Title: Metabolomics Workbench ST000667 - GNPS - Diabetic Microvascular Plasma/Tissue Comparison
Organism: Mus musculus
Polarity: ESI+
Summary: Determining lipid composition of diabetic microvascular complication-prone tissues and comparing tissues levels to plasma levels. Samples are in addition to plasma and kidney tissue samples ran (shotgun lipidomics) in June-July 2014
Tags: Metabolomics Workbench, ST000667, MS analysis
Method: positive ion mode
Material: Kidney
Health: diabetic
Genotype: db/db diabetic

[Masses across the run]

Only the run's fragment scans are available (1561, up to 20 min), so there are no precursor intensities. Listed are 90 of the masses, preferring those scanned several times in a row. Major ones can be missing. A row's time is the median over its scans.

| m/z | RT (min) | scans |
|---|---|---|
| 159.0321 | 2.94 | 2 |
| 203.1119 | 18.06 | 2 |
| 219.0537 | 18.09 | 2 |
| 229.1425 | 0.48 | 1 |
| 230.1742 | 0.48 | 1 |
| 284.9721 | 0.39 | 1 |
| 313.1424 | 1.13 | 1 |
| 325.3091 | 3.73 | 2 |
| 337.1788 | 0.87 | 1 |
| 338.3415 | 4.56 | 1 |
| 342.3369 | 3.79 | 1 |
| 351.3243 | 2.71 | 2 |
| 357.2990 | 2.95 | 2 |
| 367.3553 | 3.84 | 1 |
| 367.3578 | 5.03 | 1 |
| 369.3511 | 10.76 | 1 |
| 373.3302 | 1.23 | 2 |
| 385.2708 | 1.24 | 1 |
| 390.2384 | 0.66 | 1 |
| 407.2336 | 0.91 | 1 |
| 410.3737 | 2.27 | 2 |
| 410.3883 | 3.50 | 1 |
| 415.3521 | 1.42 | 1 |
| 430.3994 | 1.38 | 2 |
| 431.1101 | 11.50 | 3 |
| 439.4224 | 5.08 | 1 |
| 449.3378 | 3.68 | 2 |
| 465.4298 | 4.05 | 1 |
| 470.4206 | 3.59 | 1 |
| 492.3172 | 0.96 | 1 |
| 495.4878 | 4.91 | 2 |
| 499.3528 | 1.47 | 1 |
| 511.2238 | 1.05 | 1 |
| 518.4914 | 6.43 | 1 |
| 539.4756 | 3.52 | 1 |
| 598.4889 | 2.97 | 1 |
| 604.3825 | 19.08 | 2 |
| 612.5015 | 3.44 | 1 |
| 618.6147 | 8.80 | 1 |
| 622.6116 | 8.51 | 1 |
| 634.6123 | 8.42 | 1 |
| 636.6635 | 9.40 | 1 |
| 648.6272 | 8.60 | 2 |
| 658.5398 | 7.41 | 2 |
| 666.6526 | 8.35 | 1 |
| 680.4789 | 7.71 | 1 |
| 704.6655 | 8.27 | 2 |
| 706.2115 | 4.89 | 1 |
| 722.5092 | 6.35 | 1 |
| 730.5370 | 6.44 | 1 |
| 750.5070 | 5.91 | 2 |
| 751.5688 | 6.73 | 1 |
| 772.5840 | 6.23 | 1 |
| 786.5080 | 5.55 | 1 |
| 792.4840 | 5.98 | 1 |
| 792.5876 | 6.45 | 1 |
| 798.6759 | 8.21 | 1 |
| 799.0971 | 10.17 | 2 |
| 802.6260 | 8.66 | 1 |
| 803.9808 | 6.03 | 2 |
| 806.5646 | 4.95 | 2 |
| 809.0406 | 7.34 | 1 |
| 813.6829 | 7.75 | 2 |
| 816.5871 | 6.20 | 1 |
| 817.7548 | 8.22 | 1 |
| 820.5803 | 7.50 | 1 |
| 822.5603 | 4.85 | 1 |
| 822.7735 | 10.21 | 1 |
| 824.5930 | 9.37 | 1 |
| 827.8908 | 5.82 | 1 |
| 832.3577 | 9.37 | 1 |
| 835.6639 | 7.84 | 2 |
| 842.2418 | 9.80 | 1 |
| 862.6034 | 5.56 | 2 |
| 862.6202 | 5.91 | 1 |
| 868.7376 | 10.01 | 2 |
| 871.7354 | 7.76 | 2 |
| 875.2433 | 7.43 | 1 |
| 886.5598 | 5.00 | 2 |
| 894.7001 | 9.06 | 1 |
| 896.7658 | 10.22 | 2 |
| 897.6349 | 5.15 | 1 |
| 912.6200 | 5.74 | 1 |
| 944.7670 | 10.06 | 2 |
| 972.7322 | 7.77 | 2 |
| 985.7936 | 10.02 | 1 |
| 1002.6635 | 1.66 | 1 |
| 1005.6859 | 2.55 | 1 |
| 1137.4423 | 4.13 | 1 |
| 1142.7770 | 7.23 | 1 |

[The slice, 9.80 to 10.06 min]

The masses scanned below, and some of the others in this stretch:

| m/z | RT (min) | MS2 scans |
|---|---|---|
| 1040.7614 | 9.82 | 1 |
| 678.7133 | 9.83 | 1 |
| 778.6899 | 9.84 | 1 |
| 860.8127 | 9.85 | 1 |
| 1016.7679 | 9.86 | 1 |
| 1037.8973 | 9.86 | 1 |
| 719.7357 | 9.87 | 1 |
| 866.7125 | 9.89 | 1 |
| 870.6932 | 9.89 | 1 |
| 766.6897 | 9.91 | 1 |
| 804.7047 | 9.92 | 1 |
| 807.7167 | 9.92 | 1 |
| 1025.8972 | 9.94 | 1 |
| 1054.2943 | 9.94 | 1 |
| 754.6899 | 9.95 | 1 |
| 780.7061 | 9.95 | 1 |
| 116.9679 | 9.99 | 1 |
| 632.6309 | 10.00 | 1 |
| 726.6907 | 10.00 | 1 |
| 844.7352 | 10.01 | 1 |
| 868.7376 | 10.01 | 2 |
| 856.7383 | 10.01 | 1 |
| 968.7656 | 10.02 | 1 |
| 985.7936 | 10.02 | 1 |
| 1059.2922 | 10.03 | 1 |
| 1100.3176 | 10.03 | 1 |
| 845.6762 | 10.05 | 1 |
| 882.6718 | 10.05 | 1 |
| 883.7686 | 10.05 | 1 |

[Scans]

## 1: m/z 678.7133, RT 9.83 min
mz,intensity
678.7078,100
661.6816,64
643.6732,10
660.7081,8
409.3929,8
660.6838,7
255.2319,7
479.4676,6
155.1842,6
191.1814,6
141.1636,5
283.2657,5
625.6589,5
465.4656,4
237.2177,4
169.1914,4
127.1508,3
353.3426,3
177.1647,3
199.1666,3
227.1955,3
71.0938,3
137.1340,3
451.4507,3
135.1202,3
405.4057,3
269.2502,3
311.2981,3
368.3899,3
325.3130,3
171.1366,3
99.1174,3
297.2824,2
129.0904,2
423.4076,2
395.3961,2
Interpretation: Mass differences fit H2O to 660.7081. Formula candidates: C45H92NO2+ 0.62. The first would be C45H88O2 as [M+NH4]+. Under C45H92NO2+: peaks explained: 661.6816 C45H89O2+, 643.6732 C45H87O+, 465.4656 C31H61O2+, 451.4507 C30H59O2+, 368.3899 C24H50NO+, 353.3426 C23H45O2+, 325.3130 C21H41O2+, 283.2657 C18H35O2+, 255.2319 C16H31O2+, 177.1647 C13H21+, 141.1636 C10H21+.

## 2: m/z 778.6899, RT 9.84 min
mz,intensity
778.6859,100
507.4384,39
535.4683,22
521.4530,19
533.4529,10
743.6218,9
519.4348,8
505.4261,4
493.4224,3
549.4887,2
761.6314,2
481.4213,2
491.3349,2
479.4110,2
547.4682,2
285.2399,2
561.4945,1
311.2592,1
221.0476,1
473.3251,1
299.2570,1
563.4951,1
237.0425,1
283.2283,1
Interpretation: Lipid: TG 45:2 (C48H88O6, [M+NH4]+). Sum composition; the individual chains are not resolved.
Fragment ions: 479.4110 C30H55O4+ | 493.4224 C31H57O4+ | 505.4261 C32H57O4+ | 507.4384 C32H59O4+ | 549.4887 C35H65O4+ | 778.6859 precursor

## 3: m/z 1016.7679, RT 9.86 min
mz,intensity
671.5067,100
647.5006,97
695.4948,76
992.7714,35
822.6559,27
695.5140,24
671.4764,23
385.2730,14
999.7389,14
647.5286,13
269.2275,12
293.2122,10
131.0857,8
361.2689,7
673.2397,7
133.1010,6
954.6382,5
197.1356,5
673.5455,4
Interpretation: The ion is C67H102NO6+. (p = 1.00). Class: Glycerolipids.
Fragment ions: 131.0857 C10H11+ | 133.1010 C10H13+ | 269.2275 C20H29+ | 293.2122 C18H29O3+ | 385.2730 C25H37O3+ | 647.5006 C43H67O4+ | 671.5067 C45H67O4+ | 695.4948 C46H65NO4+• | 695.5140 C43H69NO6+• | 999.7389 C67H99O6+ (loss of NH3)

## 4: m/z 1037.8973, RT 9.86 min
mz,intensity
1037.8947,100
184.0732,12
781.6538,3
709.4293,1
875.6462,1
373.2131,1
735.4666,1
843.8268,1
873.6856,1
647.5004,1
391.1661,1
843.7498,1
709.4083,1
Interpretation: Likely formula C62H118NO7P ([M+NH4]+, ion C62H122N2O7P+). (p = 0.75).
Fragment ions: 184.0732 C5H15NO4P+ | 647.5004 C36H72O7P+ | 1037.8947 precursor

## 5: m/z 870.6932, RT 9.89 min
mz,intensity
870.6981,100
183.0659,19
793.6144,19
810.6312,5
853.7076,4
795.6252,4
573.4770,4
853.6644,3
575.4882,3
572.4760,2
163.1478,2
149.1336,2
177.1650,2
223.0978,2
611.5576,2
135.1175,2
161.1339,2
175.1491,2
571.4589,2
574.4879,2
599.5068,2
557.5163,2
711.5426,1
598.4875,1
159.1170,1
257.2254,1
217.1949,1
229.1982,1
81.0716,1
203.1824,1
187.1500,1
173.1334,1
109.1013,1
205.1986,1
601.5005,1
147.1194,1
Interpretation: Low-mass fragments fit 173.1334 C13H17+, 161.1339 C12H17+, 159.1170 C12H15+, 149.1336 C11H17+, 135.1175 C10H15+, 109.1013 C8H13+.

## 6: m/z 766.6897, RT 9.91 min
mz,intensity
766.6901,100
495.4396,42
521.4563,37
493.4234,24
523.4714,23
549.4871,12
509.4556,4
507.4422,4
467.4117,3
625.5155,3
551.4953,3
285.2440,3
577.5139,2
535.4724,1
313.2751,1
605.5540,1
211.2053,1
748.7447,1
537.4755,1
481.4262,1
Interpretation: Lipid: TG 44:1 (C47H88O6, [M+NH4]+). Sum composition; the individual chains are not resolved.
Fragment ions: 285.2440 C17H33O3+ | 467.4117 C29H55O4+ | 493.4234 C31H57O4+ | 495.4396 C31H59O4+ | 507.4422 C32H59O4+ | 509.4556 C32H61O4+ | 521.4563 C33H61O4+ | 523.4714 C33H63O4+ | 549.4871 C35H65O4+ | 766.6901 precursor

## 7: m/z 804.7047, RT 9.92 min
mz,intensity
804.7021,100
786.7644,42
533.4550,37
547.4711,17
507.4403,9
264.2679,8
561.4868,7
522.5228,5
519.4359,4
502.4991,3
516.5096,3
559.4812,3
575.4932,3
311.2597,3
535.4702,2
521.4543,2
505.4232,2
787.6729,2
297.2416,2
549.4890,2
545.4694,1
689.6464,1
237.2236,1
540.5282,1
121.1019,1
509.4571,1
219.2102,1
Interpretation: Level 3: TG 47:3 | C50H90O6 | [M+NH4]+.
Fragment ions: 264.2679 C18H34N+ | 311.2597 C19H35O3+ | 502.4991 C34H64NO+ | 505.4232 C32H57O4+ | 507.4403 C32H59O4+ | 521.4543 C33H61O4+ | 522.5228 C34H68NO2+ | 533.4550 C34H61O4+ | 535.4702 C34H63O4+ | 547.4711 C35H63O4+ | 561.4868 C36H65O4+ | 804.7021 precursor

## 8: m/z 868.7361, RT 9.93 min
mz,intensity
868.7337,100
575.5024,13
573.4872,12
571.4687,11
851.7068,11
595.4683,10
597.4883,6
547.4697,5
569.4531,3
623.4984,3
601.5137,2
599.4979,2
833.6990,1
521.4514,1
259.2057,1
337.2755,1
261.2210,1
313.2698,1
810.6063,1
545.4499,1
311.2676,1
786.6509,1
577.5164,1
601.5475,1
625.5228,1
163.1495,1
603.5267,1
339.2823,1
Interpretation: The ion is C55H98NO6+. (p = 0.99). Class: Glycerolipids.
Fragment ions: 163.1495 C12H19+ | 259.2057 C18H27O+ | 261.2210 C18H29O+ | 337.2755 C21H37O3+ | 547.4697 C35H63O4+ | 569.4531 C37H61O4+ | 571.4687 C37H63O4+ | 573.4872 C37H65O4+ | 575.5024 C37H67O4+ | 577.5164 C37H69O4+ | 597.4883 C39H65O4+ | 625.5228 C41H69O4+ | 833.6990 C55H93O5+ (loss of H2O + NH3) | 868.7337 precursor

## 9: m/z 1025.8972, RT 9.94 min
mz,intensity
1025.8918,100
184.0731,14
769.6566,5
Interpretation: [M]+ of C61H122N2O7P; a weak lead is CCCCCCCCCCCCCC=CC(OC(=O)CCCCCCCCCCCCC)C(COP(=O)(O)OCC[N+](C)(C)C)NC(=O)CCCCCCCCCCCCCCCCCCCCCCC or something close to it. (p = 0.52). Class: Organonitrogen compounds.
Fragment ions: 184.0731 C5H15NO4P+ | 769.6566 C45H90N2O5P+ | 1025.8918 precursor

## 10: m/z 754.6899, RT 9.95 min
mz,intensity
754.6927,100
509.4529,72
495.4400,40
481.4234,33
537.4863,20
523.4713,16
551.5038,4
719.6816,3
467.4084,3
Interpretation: [M+NH4]+ of TG 43:0, C46H88O6 (rule-based lipid annotation). Sum composition; the individual chains are not resolved.
Fragment ions: 481.4234 C30H57O4+ | 495.4400 C31H59O4+ | 523.4713 C33H63O4+ | 537.4863 C34H65O4+ | 551.5038 C35H67O4+ | 754.6927 precursor

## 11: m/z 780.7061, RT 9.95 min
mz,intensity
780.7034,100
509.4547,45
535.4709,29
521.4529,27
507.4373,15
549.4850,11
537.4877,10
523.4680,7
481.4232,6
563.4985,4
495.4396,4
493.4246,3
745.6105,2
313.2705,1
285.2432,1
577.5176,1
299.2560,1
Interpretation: [M+NH4]+ of TG 45:1, C48H90O6 (rule-based lipid annotation).
Fragment ions: 481.4232 C30H57O4+ | 493.4246 C31H57O4+ | 495.4396 C31H59O4+ | 509.4547 C32H61O4+ | 535.4709 C34H63O4+ | 537.4877 C34H65O4+ | 549.4850 C35H65O4+ | 780.7034 precursor

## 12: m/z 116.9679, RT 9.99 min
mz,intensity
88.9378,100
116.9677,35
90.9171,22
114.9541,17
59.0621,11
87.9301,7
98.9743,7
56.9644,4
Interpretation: Likely inorganic or metal-containing ion. (p = 0.80)

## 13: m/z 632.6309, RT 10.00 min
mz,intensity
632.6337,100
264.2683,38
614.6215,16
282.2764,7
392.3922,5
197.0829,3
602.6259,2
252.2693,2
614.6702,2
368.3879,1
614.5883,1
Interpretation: Cer 18:1;O2/24:0, C42H83NO3, [M+H-H2O]+; ceramide by its class-specific fragments.
Fragment ions: 252.2693 C17H34N+ | 264.2683 C18H34N+ | 392.3922 C26H50NO+ | 602.6259 C41H80NO+ (loss of CH2O) | 614.6215 C42H80NO+ (loss of H2O) | 632.6337 precursor

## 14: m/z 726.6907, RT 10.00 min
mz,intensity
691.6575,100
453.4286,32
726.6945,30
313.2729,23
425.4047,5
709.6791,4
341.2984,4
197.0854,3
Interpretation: Likely formula C45H88O5 ([M+NH4]+, ion C45H92NO5+). (p = 1.00). Class: Glycerolipids.
Fragment ions: 313.2729 C19H37O3+ | 453.4286 C29H57O3+ | 691.6575 C45H87O4+ (loss of H2O + NH3) | 726.6945 precursor

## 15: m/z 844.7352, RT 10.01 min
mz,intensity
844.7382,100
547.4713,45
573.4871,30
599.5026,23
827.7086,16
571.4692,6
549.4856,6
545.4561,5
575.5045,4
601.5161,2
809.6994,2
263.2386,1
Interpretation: Lipid: TG 50:4 (C53H94O6, [M+NH4]+). Only the total of carbons and double bonds is known.
Fragment ions: 545.4561 C35H61O4+ | 547.4713 C35H63O4+ | 549.4856 C35H65O4+ | 571.4692 C37H63O4+ | 573.4871 C37H65O4+ | 575.5045 C37H67O4+ | 599.5026 C39H67O4+ | 827.7086 C53H95O6+ (loss of NH3) | 844.7382 precursor

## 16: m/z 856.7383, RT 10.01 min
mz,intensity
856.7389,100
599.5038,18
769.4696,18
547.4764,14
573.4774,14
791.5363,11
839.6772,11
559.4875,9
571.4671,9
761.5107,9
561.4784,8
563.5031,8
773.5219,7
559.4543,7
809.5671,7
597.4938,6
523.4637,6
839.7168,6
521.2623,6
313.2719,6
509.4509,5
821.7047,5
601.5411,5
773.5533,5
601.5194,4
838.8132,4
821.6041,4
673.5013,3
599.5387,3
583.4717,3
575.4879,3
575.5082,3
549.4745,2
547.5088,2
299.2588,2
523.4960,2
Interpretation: The ion is C54H98NO6+. (p = 0.91). Class: Glycerolipids.
Fragment ions: 299.2588 C18H35O3+ | 313.2719 C19H37O3+ | 547.4764 C35H63O4+ | 547.5088 C36H67O3+ | 549.4745 C34H63NO4+• | 561.4784 C35H63NO4+• | 563.5031 C36H67O4+ | 573.4774 C36H63NO4+• | 575.4879 C36H65NO4+• | 575.5082 C37H67O4+ | 583.4717 C38H63O4+ | 599.5038 C39H67O4+ | 599.5387 C40H71O3+ | 601.5194 C39H69O4+ | 601.5411 C36H73O6+ | 821.7047 C54H93O5+ (loss of H2O + NH3) | 839.7168 C54H95O6+ (loss of NH3) | 856.7389 precursor

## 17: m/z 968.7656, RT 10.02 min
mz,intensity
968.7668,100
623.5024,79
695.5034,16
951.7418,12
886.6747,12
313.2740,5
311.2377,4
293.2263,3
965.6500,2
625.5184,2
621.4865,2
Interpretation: [M+NH4]+ of TG 60:12, C63H98O6 (rule-based lipid annotation).
Fragment ions: 311.2377 C22H31O+ | 313.2740 C19H37O3+ | 623.5024 C41H67O4+ | 695.5034 C47H67O4+ | 951.7418 C63H99O6+ (loss of NH3) | 968.7668 precursor

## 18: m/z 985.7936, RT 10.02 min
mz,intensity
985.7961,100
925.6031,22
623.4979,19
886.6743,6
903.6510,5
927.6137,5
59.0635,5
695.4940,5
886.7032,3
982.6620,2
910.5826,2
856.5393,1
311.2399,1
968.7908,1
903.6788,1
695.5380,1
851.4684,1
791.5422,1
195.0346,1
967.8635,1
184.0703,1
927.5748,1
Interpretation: The ion is C63H105N2O6+. This ion alone may not settle the call.

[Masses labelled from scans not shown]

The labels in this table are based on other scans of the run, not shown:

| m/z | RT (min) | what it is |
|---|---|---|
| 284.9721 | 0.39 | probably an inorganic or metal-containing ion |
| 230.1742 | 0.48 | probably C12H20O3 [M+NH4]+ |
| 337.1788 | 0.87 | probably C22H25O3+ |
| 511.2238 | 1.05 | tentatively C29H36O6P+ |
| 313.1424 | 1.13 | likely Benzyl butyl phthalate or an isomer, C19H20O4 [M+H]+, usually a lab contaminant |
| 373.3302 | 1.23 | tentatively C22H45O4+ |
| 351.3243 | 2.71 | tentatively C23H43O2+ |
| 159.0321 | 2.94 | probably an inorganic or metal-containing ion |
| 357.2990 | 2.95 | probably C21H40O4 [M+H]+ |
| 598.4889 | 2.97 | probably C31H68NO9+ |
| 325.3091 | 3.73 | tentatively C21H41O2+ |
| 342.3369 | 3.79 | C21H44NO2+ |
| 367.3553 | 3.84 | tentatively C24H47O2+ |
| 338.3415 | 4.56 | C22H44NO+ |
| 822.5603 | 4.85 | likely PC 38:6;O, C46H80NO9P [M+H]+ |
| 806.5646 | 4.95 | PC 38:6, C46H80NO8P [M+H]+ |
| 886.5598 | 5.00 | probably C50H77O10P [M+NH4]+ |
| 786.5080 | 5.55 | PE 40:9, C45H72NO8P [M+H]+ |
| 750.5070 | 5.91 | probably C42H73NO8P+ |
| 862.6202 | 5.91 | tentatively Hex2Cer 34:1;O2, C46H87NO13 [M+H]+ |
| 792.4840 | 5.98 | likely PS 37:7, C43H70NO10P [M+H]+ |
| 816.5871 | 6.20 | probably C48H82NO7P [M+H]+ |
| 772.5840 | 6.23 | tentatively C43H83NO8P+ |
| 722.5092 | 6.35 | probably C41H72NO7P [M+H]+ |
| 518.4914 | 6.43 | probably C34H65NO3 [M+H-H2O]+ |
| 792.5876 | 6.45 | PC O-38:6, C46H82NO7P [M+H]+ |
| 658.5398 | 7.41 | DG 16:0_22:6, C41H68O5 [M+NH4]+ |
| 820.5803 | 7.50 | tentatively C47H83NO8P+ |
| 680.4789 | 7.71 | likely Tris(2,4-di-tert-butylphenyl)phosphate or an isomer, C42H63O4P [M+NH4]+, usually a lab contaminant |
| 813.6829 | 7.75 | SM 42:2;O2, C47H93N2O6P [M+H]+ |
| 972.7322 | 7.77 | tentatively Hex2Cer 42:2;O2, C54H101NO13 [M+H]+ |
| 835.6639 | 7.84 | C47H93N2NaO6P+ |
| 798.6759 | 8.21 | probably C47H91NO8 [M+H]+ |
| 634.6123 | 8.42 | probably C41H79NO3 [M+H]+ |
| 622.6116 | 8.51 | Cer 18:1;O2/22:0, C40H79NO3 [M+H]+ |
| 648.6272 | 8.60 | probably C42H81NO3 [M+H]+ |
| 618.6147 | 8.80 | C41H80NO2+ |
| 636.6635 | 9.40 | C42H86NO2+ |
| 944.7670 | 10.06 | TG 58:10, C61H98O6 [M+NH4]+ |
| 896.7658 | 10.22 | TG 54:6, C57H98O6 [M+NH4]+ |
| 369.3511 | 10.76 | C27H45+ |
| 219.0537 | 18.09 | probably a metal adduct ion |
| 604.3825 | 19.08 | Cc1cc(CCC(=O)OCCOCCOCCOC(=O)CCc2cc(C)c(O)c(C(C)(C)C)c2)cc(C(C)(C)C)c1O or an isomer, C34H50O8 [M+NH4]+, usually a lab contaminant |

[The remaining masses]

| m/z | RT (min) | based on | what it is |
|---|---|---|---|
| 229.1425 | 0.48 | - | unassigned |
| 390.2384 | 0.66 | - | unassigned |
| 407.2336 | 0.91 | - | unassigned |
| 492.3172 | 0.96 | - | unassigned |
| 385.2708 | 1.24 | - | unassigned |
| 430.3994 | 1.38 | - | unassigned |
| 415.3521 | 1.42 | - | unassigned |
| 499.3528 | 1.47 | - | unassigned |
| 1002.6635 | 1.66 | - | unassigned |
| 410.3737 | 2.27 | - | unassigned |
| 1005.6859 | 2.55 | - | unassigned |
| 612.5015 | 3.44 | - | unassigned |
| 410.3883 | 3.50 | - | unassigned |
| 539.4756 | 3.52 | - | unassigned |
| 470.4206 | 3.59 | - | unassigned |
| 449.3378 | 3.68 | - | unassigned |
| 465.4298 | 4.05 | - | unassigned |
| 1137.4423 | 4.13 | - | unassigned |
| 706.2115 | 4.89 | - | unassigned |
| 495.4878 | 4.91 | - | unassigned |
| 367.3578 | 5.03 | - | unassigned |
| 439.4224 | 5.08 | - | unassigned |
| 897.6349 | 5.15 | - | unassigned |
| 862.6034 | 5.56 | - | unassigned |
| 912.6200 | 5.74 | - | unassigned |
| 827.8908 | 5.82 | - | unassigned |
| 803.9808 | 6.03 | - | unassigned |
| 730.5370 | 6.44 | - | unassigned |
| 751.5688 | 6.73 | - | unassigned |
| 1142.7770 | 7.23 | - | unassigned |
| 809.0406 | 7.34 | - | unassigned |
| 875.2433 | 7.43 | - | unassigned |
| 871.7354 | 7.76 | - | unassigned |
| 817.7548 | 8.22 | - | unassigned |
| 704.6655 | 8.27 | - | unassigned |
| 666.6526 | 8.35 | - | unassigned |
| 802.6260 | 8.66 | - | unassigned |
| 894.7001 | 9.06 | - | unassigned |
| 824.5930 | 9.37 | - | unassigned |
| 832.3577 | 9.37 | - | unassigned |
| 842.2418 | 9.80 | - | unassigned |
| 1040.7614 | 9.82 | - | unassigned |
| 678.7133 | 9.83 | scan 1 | unassigned |
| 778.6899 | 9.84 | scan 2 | TG 45:2, C48H88O6 [M+NH4]+ |
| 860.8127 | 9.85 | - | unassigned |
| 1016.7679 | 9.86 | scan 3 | C67H102NO6+ |
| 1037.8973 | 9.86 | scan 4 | probably C62H118NO7P [M+NH4]+ |
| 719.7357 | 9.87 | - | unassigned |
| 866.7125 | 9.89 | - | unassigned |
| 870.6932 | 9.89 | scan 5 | unassigned |
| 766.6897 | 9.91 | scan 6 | TG 44:1, C47H88O6 [M+NH4]+ |
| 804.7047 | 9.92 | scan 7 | TG 47:3, C50H90O6 [M+NH4]+ |
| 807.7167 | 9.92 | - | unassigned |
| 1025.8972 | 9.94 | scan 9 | tentatively CCCCCCCCCCCCCC=CC(OC(=O)CCCCCCCCCCCCC)C(COP(=O)(O)OCC[N+](C)(C)C)NC(=O)CCCCCCCCCCCCCCCCCCCCCCC or an isomer, C61H122N2O7P [M]+ |
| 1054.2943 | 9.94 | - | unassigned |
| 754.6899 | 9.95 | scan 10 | TG 43:0, C46H88O6 [M+NH4]+ |
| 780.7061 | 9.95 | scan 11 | TG 45:1, C48H90O6 [M+NH4]+ |
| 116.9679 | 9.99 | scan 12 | probably an inorganic or metal-containing ion |
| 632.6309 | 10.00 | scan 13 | Cer 18:1;O2/24:0, C42H83NO3 [M+H-H2O]+ |
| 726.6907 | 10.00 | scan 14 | probably C45H88O5 [M+NH4]+ |
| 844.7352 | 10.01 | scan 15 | TG 50:4, C53H94O6 [M+NH4]+ |
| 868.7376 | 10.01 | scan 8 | C55H98NO6+ |
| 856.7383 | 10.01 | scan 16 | C54H98NO6+ |
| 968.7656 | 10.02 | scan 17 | TG 60:12, C63H98O6 [M+NH4]+ |
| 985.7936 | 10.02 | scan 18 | probably C63H105N2O6+ |
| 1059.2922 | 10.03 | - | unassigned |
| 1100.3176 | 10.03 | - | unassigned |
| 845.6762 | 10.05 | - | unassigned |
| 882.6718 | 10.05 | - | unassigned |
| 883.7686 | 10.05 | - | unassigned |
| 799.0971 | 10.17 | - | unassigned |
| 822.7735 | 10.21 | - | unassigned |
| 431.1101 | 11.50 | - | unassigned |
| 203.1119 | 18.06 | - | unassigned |